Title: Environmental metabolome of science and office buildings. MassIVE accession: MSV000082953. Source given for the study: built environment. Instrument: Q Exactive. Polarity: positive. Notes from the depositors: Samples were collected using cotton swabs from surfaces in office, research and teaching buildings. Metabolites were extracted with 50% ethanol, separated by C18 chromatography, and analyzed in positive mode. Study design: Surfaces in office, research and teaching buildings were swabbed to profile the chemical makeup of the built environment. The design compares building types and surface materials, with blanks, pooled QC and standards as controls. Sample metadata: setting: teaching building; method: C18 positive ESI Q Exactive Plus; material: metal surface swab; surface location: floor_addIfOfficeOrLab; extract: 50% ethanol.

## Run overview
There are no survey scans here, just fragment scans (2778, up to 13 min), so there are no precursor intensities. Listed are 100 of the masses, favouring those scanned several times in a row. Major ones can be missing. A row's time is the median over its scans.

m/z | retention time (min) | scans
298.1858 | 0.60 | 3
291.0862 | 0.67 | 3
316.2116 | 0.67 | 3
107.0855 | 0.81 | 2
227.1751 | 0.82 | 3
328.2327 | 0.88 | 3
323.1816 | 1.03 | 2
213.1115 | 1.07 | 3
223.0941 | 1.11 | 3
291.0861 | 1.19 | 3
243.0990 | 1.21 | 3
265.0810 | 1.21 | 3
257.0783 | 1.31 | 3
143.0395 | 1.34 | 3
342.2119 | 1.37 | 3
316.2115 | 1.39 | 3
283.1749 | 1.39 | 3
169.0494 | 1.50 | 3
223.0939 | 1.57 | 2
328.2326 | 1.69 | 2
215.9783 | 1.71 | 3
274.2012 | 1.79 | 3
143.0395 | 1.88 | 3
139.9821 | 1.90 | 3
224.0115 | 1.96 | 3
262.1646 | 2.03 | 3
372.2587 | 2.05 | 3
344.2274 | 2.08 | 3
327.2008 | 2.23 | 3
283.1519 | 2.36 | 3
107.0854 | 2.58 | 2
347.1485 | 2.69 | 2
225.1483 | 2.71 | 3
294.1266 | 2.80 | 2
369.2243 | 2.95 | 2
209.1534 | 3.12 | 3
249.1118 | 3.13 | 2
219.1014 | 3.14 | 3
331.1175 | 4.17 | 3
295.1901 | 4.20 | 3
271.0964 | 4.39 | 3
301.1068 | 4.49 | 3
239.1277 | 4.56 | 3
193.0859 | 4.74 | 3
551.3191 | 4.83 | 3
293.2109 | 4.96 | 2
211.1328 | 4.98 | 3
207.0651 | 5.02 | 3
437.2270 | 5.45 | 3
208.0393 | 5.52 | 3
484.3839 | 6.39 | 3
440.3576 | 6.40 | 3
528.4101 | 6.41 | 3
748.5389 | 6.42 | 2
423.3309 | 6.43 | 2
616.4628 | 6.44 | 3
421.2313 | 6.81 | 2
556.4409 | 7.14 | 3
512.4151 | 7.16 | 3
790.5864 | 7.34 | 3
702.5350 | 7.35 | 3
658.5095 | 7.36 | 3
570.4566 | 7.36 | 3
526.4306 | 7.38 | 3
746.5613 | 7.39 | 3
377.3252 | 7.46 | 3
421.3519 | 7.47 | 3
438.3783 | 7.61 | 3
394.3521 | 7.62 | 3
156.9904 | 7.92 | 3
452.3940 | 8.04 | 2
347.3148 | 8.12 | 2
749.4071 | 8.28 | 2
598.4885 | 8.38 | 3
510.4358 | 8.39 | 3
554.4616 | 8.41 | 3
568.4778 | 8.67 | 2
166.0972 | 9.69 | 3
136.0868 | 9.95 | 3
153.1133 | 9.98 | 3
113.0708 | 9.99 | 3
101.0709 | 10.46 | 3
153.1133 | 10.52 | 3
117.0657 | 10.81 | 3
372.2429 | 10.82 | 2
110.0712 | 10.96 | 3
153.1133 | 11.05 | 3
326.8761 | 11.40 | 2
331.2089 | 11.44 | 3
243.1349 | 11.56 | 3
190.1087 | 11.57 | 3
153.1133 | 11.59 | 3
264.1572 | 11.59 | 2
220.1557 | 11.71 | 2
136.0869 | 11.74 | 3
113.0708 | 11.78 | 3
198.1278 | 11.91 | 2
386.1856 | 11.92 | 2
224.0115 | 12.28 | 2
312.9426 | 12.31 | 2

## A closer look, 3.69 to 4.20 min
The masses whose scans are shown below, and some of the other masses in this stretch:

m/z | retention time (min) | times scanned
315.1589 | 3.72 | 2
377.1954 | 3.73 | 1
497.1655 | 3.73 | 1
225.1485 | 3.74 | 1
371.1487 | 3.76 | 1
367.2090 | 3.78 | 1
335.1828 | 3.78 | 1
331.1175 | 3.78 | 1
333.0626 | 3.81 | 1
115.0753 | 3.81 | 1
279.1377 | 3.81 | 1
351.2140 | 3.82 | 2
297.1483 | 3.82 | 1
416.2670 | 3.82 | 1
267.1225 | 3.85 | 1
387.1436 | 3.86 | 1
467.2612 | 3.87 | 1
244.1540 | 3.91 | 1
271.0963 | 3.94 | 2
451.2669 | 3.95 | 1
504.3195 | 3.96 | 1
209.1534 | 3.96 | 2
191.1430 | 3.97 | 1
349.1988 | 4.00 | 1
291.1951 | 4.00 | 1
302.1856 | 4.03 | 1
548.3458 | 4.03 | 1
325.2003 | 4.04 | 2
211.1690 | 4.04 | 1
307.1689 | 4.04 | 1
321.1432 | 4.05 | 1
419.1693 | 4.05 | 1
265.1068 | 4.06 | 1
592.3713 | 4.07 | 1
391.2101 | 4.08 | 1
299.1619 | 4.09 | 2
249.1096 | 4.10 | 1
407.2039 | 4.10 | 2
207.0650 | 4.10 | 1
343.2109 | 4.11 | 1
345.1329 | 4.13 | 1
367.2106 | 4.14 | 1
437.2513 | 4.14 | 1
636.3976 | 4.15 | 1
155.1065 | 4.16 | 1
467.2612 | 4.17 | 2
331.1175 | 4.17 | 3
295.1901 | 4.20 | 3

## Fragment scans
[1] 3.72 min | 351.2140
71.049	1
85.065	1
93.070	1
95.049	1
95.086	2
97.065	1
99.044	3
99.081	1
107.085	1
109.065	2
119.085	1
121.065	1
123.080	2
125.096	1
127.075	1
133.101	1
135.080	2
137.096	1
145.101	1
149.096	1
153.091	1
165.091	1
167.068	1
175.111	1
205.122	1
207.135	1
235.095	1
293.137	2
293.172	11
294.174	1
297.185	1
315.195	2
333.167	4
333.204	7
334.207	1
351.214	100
C18H32NaO5+; most likely C18H32O5 as [M+Na]+. No structure assigned. This scan alone may not settle the call.
Peak assignments: 71.049 = C4H7O+; 85.065 = C5H9O+; 93.070 = C7H9+; 95.049 = C6H7O+; 95.086 = C7H11+; 97.065 = C6H9O+; 99.044 = C5H7O2+; 99.081 = C6H11O+; 107.085 = C8H11+; 109.065 = C7H9O+; 119.085 = C9H11+; 121.065 = C8H9O+; 123.080 = C8H11O+; 125.096 = C8H13O+; 127.075 = C7H11O2+; 133.101 = C10H13+; 135.080 = C9H11O+; 137.096 = C9H13O+; 145.101 = C11H13+; 149.096 = C10H13O+; 153.091 = C9H13O2+; 165.091 = C10H13O2+; 167.068 = C7H12NaO3+; 175.111 = C12H15O+; 207.135 = C11H20NaO2+; 293.172 = C15H26NaO4+; 333.204 = C18H30NaO4+; 351.214 = C18H32NaO5+ (precursor)

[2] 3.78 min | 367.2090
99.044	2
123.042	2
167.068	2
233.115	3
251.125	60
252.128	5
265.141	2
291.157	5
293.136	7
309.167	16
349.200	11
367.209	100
C18H32NaO6+; most likely C18H32O6 as [M+Na]+. No structure assigned.
Peak assignments: 233.115 = C12H18NaO3+; 251.125 = C12H20NaO4+; 265.141 = C13H22NaO4+; 291.157 = C15H24NaO4+; 293.136 = C14H22NaO5+; 309.167 = C15H26NaO5+; 367.209 = C18H32NaO6+ (precursor)

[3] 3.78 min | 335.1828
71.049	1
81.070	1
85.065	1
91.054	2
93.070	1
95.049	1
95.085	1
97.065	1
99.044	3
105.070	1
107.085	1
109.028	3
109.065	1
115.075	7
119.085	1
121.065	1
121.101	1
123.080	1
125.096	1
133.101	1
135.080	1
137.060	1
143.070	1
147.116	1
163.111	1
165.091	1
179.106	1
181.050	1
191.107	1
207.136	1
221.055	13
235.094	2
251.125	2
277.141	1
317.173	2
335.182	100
Tentative composition C17H28NaO5+. This scan alone may not settle the call.
Possible structures for C17H28O5 [M+Na]+ (probability): Arteether, CCOC1OC2OC3(C)CCC4C(C)CCC(C1C)C24OO3, p=0.31; none of these, p=0.69
Peak assignments: 71.049 = C4H7O+; 81.070 = C6H9+; 85.065 = C5H9O+; 91.054 = C7H7+; 93.070 = C7H9+; 95.049 = C6H7O+; 95.085 = C7H11+; 97.065 = C6H9O+; 99.044 = C5H7O2+; 105.070 = C8H9+; 107.085 = C8H11+; 109.028 = C6H5O2+; 109.065 = C7H9O+; 115.075 = C6H11O2+; 119.085 = C9H11+; 121.065 = C8H9O+; 121.101 = C9H13+; 123.080 = C8H11O+; 125.096 = C8H13O+; 133.101 = C10H13+; 135.080 = C9H11O+; 137.060 = C8H9O2+; 143.070 = C7H11O3+; 147.116 = C11H15+; 163.111 = C11H15O+; 165.091 = C10H13O2+; 179.106 = C11H15O2+; 181.050 = C9H9O4+; 191.107 = C12H15O2+; 207.136 = C11H20NaO2+; 235.094 = C11H16NaO4+; 251.125 = C12H20NaO4+; 277.141 = C14H22NaO4+; 317.173 = C17H26NaO4+; 335.182 = C17H28NaO5+ (precursor)

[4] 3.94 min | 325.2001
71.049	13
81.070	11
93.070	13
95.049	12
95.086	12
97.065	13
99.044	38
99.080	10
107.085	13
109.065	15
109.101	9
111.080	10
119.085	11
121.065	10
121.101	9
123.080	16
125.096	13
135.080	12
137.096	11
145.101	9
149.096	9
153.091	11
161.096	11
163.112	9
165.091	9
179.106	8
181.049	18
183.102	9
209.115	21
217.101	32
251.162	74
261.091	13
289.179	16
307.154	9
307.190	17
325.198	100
Neutral losses: H2O to 307.190, 2 H2O to 289.179. Small ions: 163.112 C11H15O+, 149.096 C10H13O+, 145.101 C11H13+, 137.096 C9H13O+, 135.080 C9H11O+, 125.096 C8H13O+, 123.080 C8H11O+, 121.101 C9H13+, 121.065 C8H9O+, 119.085 C9H11+, 111.080 C7H11O+, 109.101 C8H13+, 109.065 C7H9O+, 107.085 C8H11+, 99.080 C6H11O+, 99.044 C5H7O2+, 97.065 C6H9O+, 95.086 C7H11+, 95.049 C6H7O+, 93.070 C7H9+, 81.070 C6H9+, 71.049 C4H7O+. Formula: undetermined. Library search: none.

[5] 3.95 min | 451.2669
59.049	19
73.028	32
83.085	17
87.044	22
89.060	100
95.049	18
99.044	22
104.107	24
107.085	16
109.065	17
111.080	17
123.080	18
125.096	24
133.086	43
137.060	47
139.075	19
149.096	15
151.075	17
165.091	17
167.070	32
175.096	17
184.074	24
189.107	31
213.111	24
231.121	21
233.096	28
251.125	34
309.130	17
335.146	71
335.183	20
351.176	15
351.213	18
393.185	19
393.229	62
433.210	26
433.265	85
Small ions: 149.096 C10H13O+, 133.086 C6H13O3+, 125.096 C8H13O+, 123.080 C8H11O+, 111.080 C7H11O+, 109.065 C7H9O+, 107.085 C8H11+, 104.107 C5H14NO+, 99.044 C5H7O2+, 95.049 C6H7O+, 89.060 C4H9O2+, 87.044 C4H7O2+, 83.085 C6H11+, 73.028 C3H5O2+, 59.049 C3H7O+. Often a marker: 133.086 (polyethylene glycol unit), 104.107 (choline), 89.060 (polyethylene glycol unit); isomers are possible. Formula: undetermined. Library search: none.

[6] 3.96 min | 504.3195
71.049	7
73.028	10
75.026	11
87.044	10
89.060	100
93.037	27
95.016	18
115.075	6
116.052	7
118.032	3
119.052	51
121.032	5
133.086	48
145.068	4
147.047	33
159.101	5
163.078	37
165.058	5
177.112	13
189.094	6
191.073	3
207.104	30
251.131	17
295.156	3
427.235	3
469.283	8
Small ions: 133.086 C6H13O3+, 115.075 C6H11O2+, 89.060 C4H9O2+, 87.044 C4H7O2+, 73.028 C3H5O2+, 71.049 C4H7O+. Often a marker: 133.086 (polyethylene glycol unit), 89.060 (polyethylene glycol unit); isomers are possible. Formula: undetermined. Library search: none.

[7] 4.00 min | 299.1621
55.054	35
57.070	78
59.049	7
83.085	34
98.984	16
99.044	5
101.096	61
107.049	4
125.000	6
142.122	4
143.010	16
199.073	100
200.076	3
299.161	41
C12H27O6P, seen as [M+H]+. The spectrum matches Bis(2-butoxyethyl) hydrogen phosphate, CCCCOCCOP(=O)(O)OCCOCCCC (MSI level 2).
Peak assignments: 55.054 = C4H7+; 57.070 = C4H9+ from *CCCC; 59.049 = C3H7O+; 83.085 = C6H11+; 98.984 = H4O4P+; 101.096 = C6H13O+ from *CCOCCCC; 143.010 = C2H8O5P+; 199.073 = C6H16O5P+ from *OP(=O)(O)OCCOCCCC; 299.161 = C12H28O6P+ (precursor)

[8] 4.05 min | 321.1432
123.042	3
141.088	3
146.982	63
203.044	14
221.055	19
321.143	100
Appears at about the same time as scan 7, and together they fit one molecule, C12H27O6P, as [M+H]+ there and [M+Na]+ here. Likely Bis(2-butoxyethyl) hydrogen phosphate, CCCCOCCOP(=O)(O)OCCOCCCC (C12H27O6P, [M+Na]+).
Possible structures for C12H27O6P [M+Na]+ (probability): Bis(2-butoxyethyl) hydrogen phosphate, CCCCOCCOP(=O)(O)OCCOCCCC, p=0.83; none of these, p=0.17
Peak assignments: 141.088 = C6H14NaO2+; 146.982 = C2H5NaO4P+; 203.044 = C6H13NaO4P+; 221.055 = C6H15NaO5P+; 321.143 = C12H27NaO6P+ (precursor)

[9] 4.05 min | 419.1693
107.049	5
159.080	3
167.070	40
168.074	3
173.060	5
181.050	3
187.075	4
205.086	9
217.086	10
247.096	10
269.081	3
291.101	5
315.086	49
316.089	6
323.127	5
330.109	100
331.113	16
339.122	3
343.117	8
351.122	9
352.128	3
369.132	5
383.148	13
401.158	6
[M+H]+ of C22H26O8; probably syringaresinol, COc1cc(C2OCC3C(c4cc(OC)c(O)c(OC)c4)OCC23)cc(OC)c1O or a near isomer.
Possible structures for C22H26O8 [M+H]+ (probability): syringaresinol, COc1cc(C2OCC3C(c4cc(OC)c(O)c(OC)c4)OCC23)cc(OC)c1O, p=0.34; none of these, p=0.66
Peak assignments: 107.049 = C7H7O+; 167.070 = C9H11O3+; 173.060 = C11H9O2+; 205.086 = C12H13O3+; 217.086 = C13H13O3+; 247.096 = C14H15O4+; 291.101 = C19H15O3+; 315.086 = C17H15O6+; 323.127 = C20H19O4+; 330.109 = C18H18O6+•; 343.117 = C19H19O6+; 351.122 = C21H19O5+; 369.132 = C21H21O6+; 383.148 = C22H23O6+; 401.158 = C22H25O7+

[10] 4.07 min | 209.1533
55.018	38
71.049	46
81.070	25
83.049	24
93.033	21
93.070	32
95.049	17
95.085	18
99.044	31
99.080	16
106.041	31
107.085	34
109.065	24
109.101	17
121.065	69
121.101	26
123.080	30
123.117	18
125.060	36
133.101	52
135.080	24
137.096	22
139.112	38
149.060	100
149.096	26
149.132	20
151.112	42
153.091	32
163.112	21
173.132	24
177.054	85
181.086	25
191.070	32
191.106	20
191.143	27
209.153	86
C13H21O2+; most likely C13H20O2 as [M+H]+. No structure assigned.
Peak assignments: 55.018 = C3H3O+; 71.049 = C4H7O+; 81.070 = C6H9+; 83.049 = C5H7O+; 93.033 = C6H5O+; 93.070 = C7H9+; 95.049 = C6H7O+; 95.085 = C7H11+; 99.044 = C5H7O2+; 99.080 = C6H11O+; 106.041 = C7H6O+•; 107.085 = C8H11+; 109.065 = C7H9O+; 109.101 = C8H13+; 121.065 = C8H9O+; 121.101 = C9H13+; 123.080 = C8H11O+; 123.117 = C9H15+; 125.060 = C7H9O2+; 133.101 = C10H13+; 135.080 = C9H11O+; 137.096 = C9H13O+; 139.112 = C9H15O+; 149.096 = C10H13O+; 149.132 = C11H17+; 151.112 = C10H15O+; 153.091 = C9H13O2+; 163.112 = C11H15O+; 173.132 = C13H17+; 191.143 = C13H19O+; 209.153 = C13H21O2+ (precursor)

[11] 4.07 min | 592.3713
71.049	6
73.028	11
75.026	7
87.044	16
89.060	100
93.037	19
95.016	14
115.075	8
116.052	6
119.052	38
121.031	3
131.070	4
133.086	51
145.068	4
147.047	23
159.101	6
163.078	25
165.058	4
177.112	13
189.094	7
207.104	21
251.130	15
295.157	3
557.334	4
Small ions: 159.101 C8H15O3+, 133.086 C6H13O3+, 115.075 C6H11O2+, 89.060 C4H9O2+, 87.044 C4H7O2+, 73.028 C3H5O2+, 71.049 C4H7O+. Often a marker: 133.086 (polyethylene glycol unit), 89.060 (polyethylene glycol unit); isomers are possible. Formula: undetermined. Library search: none.

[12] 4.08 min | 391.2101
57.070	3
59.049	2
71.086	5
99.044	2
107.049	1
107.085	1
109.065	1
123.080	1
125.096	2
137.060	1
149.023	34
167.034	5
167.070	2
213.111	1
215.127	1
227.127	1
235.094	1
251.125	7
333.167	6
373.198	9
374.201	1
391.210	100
Tentative composition C20H32NaO6+.
Peak assignments: 57.070 = C4H9+; 59.049 = C3H7O+; 71.086 = C5H11+; 99.044 = C5H7O2+; 125.096 = C8H13O+; 149.023 = C8H5O3+; 167.034 = C8H7O4+; 167.070 = C9H11O3+; 251.125 = C12H20NaO4+; 333.167 = C17H26NaO5+; 373.198 = C20H30NaO5+; 391.210 = C20H32NaO6+ (precursor)

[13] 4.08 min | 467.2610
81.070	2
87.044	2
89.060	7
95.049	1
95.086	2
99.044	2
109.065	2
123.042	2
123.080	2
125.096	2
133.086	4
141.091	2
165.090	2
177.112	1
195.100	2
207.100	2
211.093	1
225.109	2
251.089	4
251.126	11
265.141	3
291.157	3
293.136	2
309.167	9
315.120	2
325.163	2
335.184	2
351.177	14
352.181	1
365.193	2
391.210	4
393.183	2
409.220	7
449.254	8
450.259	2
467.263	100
C23H40NaO8+; most likely C23H40O8 as [M+Na]+. No structure assigned. This scan alone may not settle the call.
Peak assignments: 81.070 = C6H9+; 87.044 = C4H7O2+; 89.060 = C4H9O2+; 95.049 = C6H7O+; 95.086 = C7H11+; 99.044 = C5H7O2+; 109.065 = C7H9O+; 123.042 = C5H8NaO2+; 123.080 = C8H11O+; 125.096 = C8H13O+; 133.086 = C6H13O3+; 141.091 = C8H13O2+; 177.112 = C8H17O4+; 195.100 = C9H16NaO3+; 207.100 = C10H16NaO3+; 211.093 = C9H16NaO4+; 225.109 = C10H18NaO4+; 251.089 = C11H16NaO5+; 251.126 = C12H20NaO4+; 265.141 = C13H22NaO4+; 291.157 = C15H24NaO4+; 293.136 = C14H22NaO5+; 309.167 = C15H26NaO5+; 325.163 = C15H26NaO6+; 335.184 = C17H28NaO5+; 351.177 = C17H28NaO6+; 365.193 = C18H30NaO6+; 467.263 = C23H40NaO8+ (precursor)

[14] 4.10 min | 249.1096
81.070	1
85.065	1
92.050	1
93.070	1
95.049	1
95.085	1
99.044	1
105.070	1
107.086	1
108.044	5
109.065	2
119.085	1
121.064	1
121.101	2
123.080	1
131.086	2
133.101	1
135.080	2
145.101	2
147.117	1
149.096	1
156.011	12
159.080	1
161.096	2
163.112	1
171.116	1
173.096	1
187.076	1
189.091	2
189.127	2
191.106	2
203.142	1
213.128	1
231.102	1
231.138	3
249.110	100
C12H18NaO4+; most likely C12H18O4 as [M+Na]+. No structure assigned. This scan alone may not settle the call.
Peak assignments: 81.070 = C6H9+; 85.065 = C5H9O+; 93.070 = C7H9+; 95.049 = C6H7O+; 95.085 = C7H11+; 99.044 = C5H7O2+; 105.070 = C8H9+; 107.086 = C8H11+; 109.065 = C7H9O+; 119.085 = C9H11+; 121.064 = C8H9O+; 121.101 = C9H13+; 123.080 = C8H11O+; 131.086 = C10H11+; 133.101 = C10H13+; 135.080 = C9H11O+; 145.101 = C11H13+; 147.117 = C11H15+; 149.096 = C10H13O+; 159.080 = C11H11O+; 161.096 = C11H13O+; 163.112 = C11H15O+; 173.096 = C12H13O+; 189.091 = C12H13O2+; 191.106 = C12H15O2+; 249.110 = C12H18NaO4+ (precursor)

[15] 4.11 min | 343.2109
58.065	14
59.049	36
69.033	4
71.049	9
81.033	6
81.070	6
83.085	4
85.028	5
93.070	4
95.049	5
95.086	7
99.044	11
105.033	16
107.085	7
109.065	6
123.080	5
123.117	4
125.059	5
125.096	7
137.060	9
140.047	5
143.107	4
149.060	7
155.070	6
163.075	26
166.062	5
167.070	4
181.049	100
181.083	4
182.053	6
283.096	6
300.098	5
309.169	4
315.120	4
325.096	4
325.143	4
Reads as metal adduct ion.

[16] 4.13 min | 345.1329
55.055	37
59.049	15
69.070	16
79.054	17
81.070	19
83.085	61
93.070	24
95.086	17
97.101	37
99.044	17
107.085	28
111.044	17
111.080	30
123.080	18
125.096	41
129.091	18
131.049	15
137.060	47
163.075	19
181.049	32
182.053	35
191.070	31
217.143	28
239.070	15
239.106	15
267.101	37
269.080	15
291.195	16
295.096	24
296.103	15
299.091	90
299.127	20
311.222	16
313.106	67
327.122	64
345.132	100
C19H21O6+; most likely C19H20O6 as [M+H]+. No structure assigned.
Peak assignments: 55.055 = C4H7+; 59.049 = C3H7O+; 69.070 = C5H9+; 79.054 = C6H7+; 81.070 = C6H9+; 83.085 = C6H11+; 93.070 = C7H9+; 95.086 = C7H11+; 97.101 = C7H13+; 99.044 = C5H7O2+; 107.085 = C8H11+; 111.044 = C6H7O2+; 111.080 = C7H11O+; 123.080 = C8H11O+; 125.096 = C8H13O+; 129.091 = C7H13O2+; 131.049 = C9H7O+; 137.060 = C8H9O2+; 163.075 = C10H11O2+; 181.049 = C9H9O4+; 191.070 = C11H11O3+; 239.070 = C15H11O3+; 239.106 = C16H15O2+; 267.101 = C17H15O3+; 269.080 = C16H13O4+; 295.096 = C18H15O4+; 299.091 = C17H15O5+; 299.127 = C18H19O4+; 313.106 = C18H17O5+; 327.122 = C19H19O5+; 345.132 = C19H21O6+ (precursor)

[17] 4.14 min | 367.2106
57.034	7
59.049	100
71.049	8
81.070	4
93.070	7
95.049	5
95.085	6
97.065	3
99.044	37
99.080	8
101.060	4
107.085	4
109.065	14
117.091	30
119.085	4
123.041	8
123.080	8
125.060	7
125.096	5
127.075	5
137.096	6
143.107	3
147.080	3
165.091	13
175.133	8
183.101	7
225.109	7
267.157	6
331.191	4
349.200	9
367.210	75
C20H31O6+; most likely C20H30O6 as [M+H]+. No structure assigned. This scan alone may not settle the call.
Peak assignments: 57.034 = C3H5O+; 59.049 = C3H7O+; 71.049 = C4H7O+; 81.070 = C6H9+; 93.070 = C7H9+; 95.049 = C6H7O+; 95.085 = C7H11+; 99.044 = C5H7O2+; 99.080 = C6H11O+; 101.060 = C5H9O2+; 107.085 = C8H11+; 109.065 = C7H9O+; 117.091 = C6H13O2+; 119.085 = C9H11+; 123.080 = C8H11O+; 125.060 = C7H9O2+; 125.096 = C8H13O+; 127.075 = C7H11O2+; 137.096 = C9H13O+; 165.091 = C10H13O2+; 175.133 = C9H19O3+; 183.101 = C10H15O3+; 349.200 = C20H29O5+; 367.210 = C20H31O6+ (precursor)

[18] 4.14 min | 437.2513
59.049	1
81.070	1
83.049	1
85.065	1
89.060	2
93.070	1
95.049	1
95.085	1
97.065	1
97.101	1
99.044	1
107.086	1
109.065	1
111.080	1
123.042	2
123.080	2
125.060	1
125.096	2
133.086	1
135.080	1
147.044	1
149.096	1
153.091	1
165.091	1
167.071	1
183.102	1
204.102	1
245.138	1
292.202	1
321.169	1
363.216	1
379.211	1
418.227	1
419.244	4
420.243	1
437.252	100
Tentative composition C22H38NaO7+.
Peak assignments: 59.049 = C3H7O+; 81.070 = C6H9+; 83.049 = C5H7O+; 85.065 = C5H9O+; 89.060 = C4H9O2+; 93.070 = C7H9+; 95.049 = C6H7O+; 95.085 = C7H11+; 97.065 = C6H9O+; 97.101 = C7H13+; 99.044 = C5H7O2+; 107.086 = C8H11+; 109.065 = C7H9O+; 111.080 = C7H11O+; 123.042 = C5H8NaO2+; 123.080 = C8H11O+; 125.060 = C7H9O2+; 125.096 = C8H13O+; 133.086 = C6H13O3+; 135.080 = C9H11O+; 147.044 = C9H7O2+; 149.096 = C10H13O+; 153.091 = C9H13O2+; 165.091 = C10H13O2+; 167.071 = C9H11O3+; 183.102 = C10H15O3+; 245.138 = C12H21O5+; 292.202 = C18H28O3+•; 363.216 = C21H31O5+; 437.252 = C22H38NaO7+ (precursor)

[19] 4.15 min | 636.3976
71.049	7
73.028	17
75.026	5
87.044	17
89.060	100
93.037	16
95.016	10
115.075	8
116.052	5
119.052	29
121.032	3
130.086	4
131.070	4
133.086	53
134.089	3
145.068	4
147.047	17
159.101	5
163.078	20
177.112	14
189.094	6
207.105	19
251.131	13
Small ions: 159.101 C8H15O3+, 133.086 C6H13O3+, 115.075 C6H11O2+, 89.060 C4H9O2+, 87.044 C4H7O2+, 73.028 C3H5O2+, 71.049 C4H7O+. Often a marker: 133.086 (polyethylene glycol unit), 89.060 (polyethylene glycol unit); isomers are possible. Formula: undetermined. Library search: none.

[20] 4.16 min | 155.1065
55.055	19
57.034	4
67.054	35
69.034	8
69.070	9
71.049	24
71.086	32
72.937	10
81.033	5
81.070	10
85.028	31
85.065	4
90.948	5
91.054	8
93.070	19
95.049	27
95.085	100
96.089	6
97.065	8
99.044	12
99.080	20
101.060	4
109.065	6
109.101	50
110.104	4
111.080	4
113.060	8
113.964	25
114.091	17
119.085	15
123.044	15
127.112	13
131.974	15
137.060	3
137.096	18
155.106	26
Composition C9H15O2+; not identified further.
Possible structures (probability): 5-pentyl-3H-furan-2-one, CCCCCC1=CCC(=O)O1 as [M+H]+, p=0.10; 4-oxononanoic acid, CCCCCC(=O)CCC(=O)O as [M+H-H2O]+, p=0.06; none of these, p=0.84
Peak assignments: 55.055 = C4H7+; 67.054 = C5H7+; 69.034 = C4H5O+; 69.070 = C5H9+; 71.049 = C4H7O+; 71.086 = C5H11+; 81.033 = C5H5O+; 81.070 = C6H9+; 85.028 = C4H5O2+; 91.054 = C7H7+; 93.070 = C7H9+; 95.049 = C6H7O+; 95.085 = C7H11+; 97.065 = C6H9O+; 99.044 = C5H7O2+; 99.080 = C6H11O+; 101.060 = C5H9O2+; 109.065 = C7H9O+; 109.101 = C8H13+; 113.060 = C6H9O2+; 119.085 = C9H11+; 127.112 = C8H15O+; 137.096 = C9H13O+; 155.106 = C9H15O2+ (precursor)

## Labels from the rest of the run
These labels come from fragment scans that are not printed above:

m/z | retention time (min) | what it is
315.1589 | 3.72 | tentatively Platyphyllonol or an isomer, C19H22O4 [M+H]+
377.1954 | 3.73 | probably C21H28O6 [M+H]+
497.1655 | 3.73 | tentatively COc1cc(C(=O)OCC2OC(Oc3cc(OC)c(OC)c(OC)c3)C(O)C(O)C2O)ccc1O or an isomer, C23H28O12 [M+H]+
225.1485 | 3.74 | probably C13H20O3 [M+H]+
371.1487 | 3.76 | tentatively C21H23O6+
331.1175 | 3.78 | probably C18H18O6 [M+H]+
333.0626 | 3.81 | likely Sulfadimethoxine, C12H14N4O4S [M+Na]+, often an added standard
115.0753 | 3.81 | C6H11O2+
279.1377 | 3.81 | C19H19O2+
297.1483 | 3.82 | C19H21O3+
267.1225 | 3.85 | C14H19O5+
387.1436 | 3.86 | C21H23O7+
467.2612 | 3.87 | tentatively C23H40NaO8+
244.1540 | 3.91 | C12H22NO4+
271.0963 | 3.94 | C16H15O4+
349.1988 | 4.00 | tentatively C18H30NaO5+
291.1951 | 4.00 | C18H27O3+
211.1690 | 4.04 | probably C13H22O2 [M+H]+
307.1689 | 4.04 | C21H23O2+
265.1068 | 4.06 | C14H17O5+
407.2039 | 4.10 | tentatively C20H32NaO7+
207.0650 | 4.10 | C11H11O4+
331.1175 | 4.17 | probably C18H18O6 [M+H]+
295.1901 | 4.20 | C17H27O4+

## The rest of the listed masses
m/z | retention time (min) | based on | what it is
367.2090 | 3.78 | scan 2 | probably C18H32O6 [M+Na]+
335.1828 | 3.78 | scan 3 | tentatively C17H28NaO5+
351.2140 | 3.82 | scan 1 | probably C18H32O5 [M+Na]+
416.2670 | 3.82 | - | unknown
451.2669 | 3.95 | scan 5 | unknown
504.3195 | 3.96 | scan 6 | unknown
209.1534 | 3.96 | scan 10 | probably C13H20O2 [M+H]+
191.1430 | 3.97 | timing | probably [M+H-H2O]+ of the molecule that gives 209.1534 (C13H20O2)
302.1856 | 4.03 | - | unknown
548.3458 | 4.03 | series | probably a PEG-type polymer or detergent, in a series with steps of C2H4O
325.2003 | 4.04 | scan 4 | unknown
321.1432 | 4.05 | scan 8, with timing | probably [M+Na]+ of the molecule that gives 299.1619 (putatively Bis(2-butoxyethyl) hydrogen phosphate), usually a lab contaminant
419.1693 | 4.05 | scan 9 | likely syringaresinol or an isomer, C22H26O8 [M+H]+
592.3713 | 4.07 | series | probably a PEG-type polymer or detergent, in a series with steps of C2H4O
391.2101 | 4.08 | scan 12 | tentatively C20H32NaO6+
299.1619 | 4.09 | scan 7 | putatively Bis(2-butoxyethyl) hydrogen phosphate, C12H27O6P [M+H]+, usually a lab contaminant
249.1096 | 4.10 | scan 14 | probably C12H18O4 [M+Na]+
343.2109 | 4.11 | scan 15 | probably a metal adduct ion
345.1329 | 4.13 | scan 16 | probably C19H20O6 [M+H]+
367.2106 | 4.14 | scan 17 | probably C20H30O6 [M+H]+
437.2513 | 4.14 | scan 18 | tentatively C22H38NaO7+
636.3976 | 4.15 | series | probably a PEG-type polymer or detergent, in a series with steps of C2H4O
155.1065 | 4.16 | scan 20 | C9H15O2+
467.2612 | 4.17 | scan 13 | probably C23H40O8 [M+Na]+

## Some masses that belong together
- At 3.96 min, 2 masses probably come from one molecule, C13H20O2: 209.1534 [M+H]+ and 191.1430 [M+H-H2O]+.
- At 4.09 min, 2 masses probably come from one molecule, putatively Bis(2-butoxyethyl) hydrogen phosphate (C12H27O6P), usually a lab contaminant: 299.1619 [M+H]+ and 321.1432 [M+Na]+.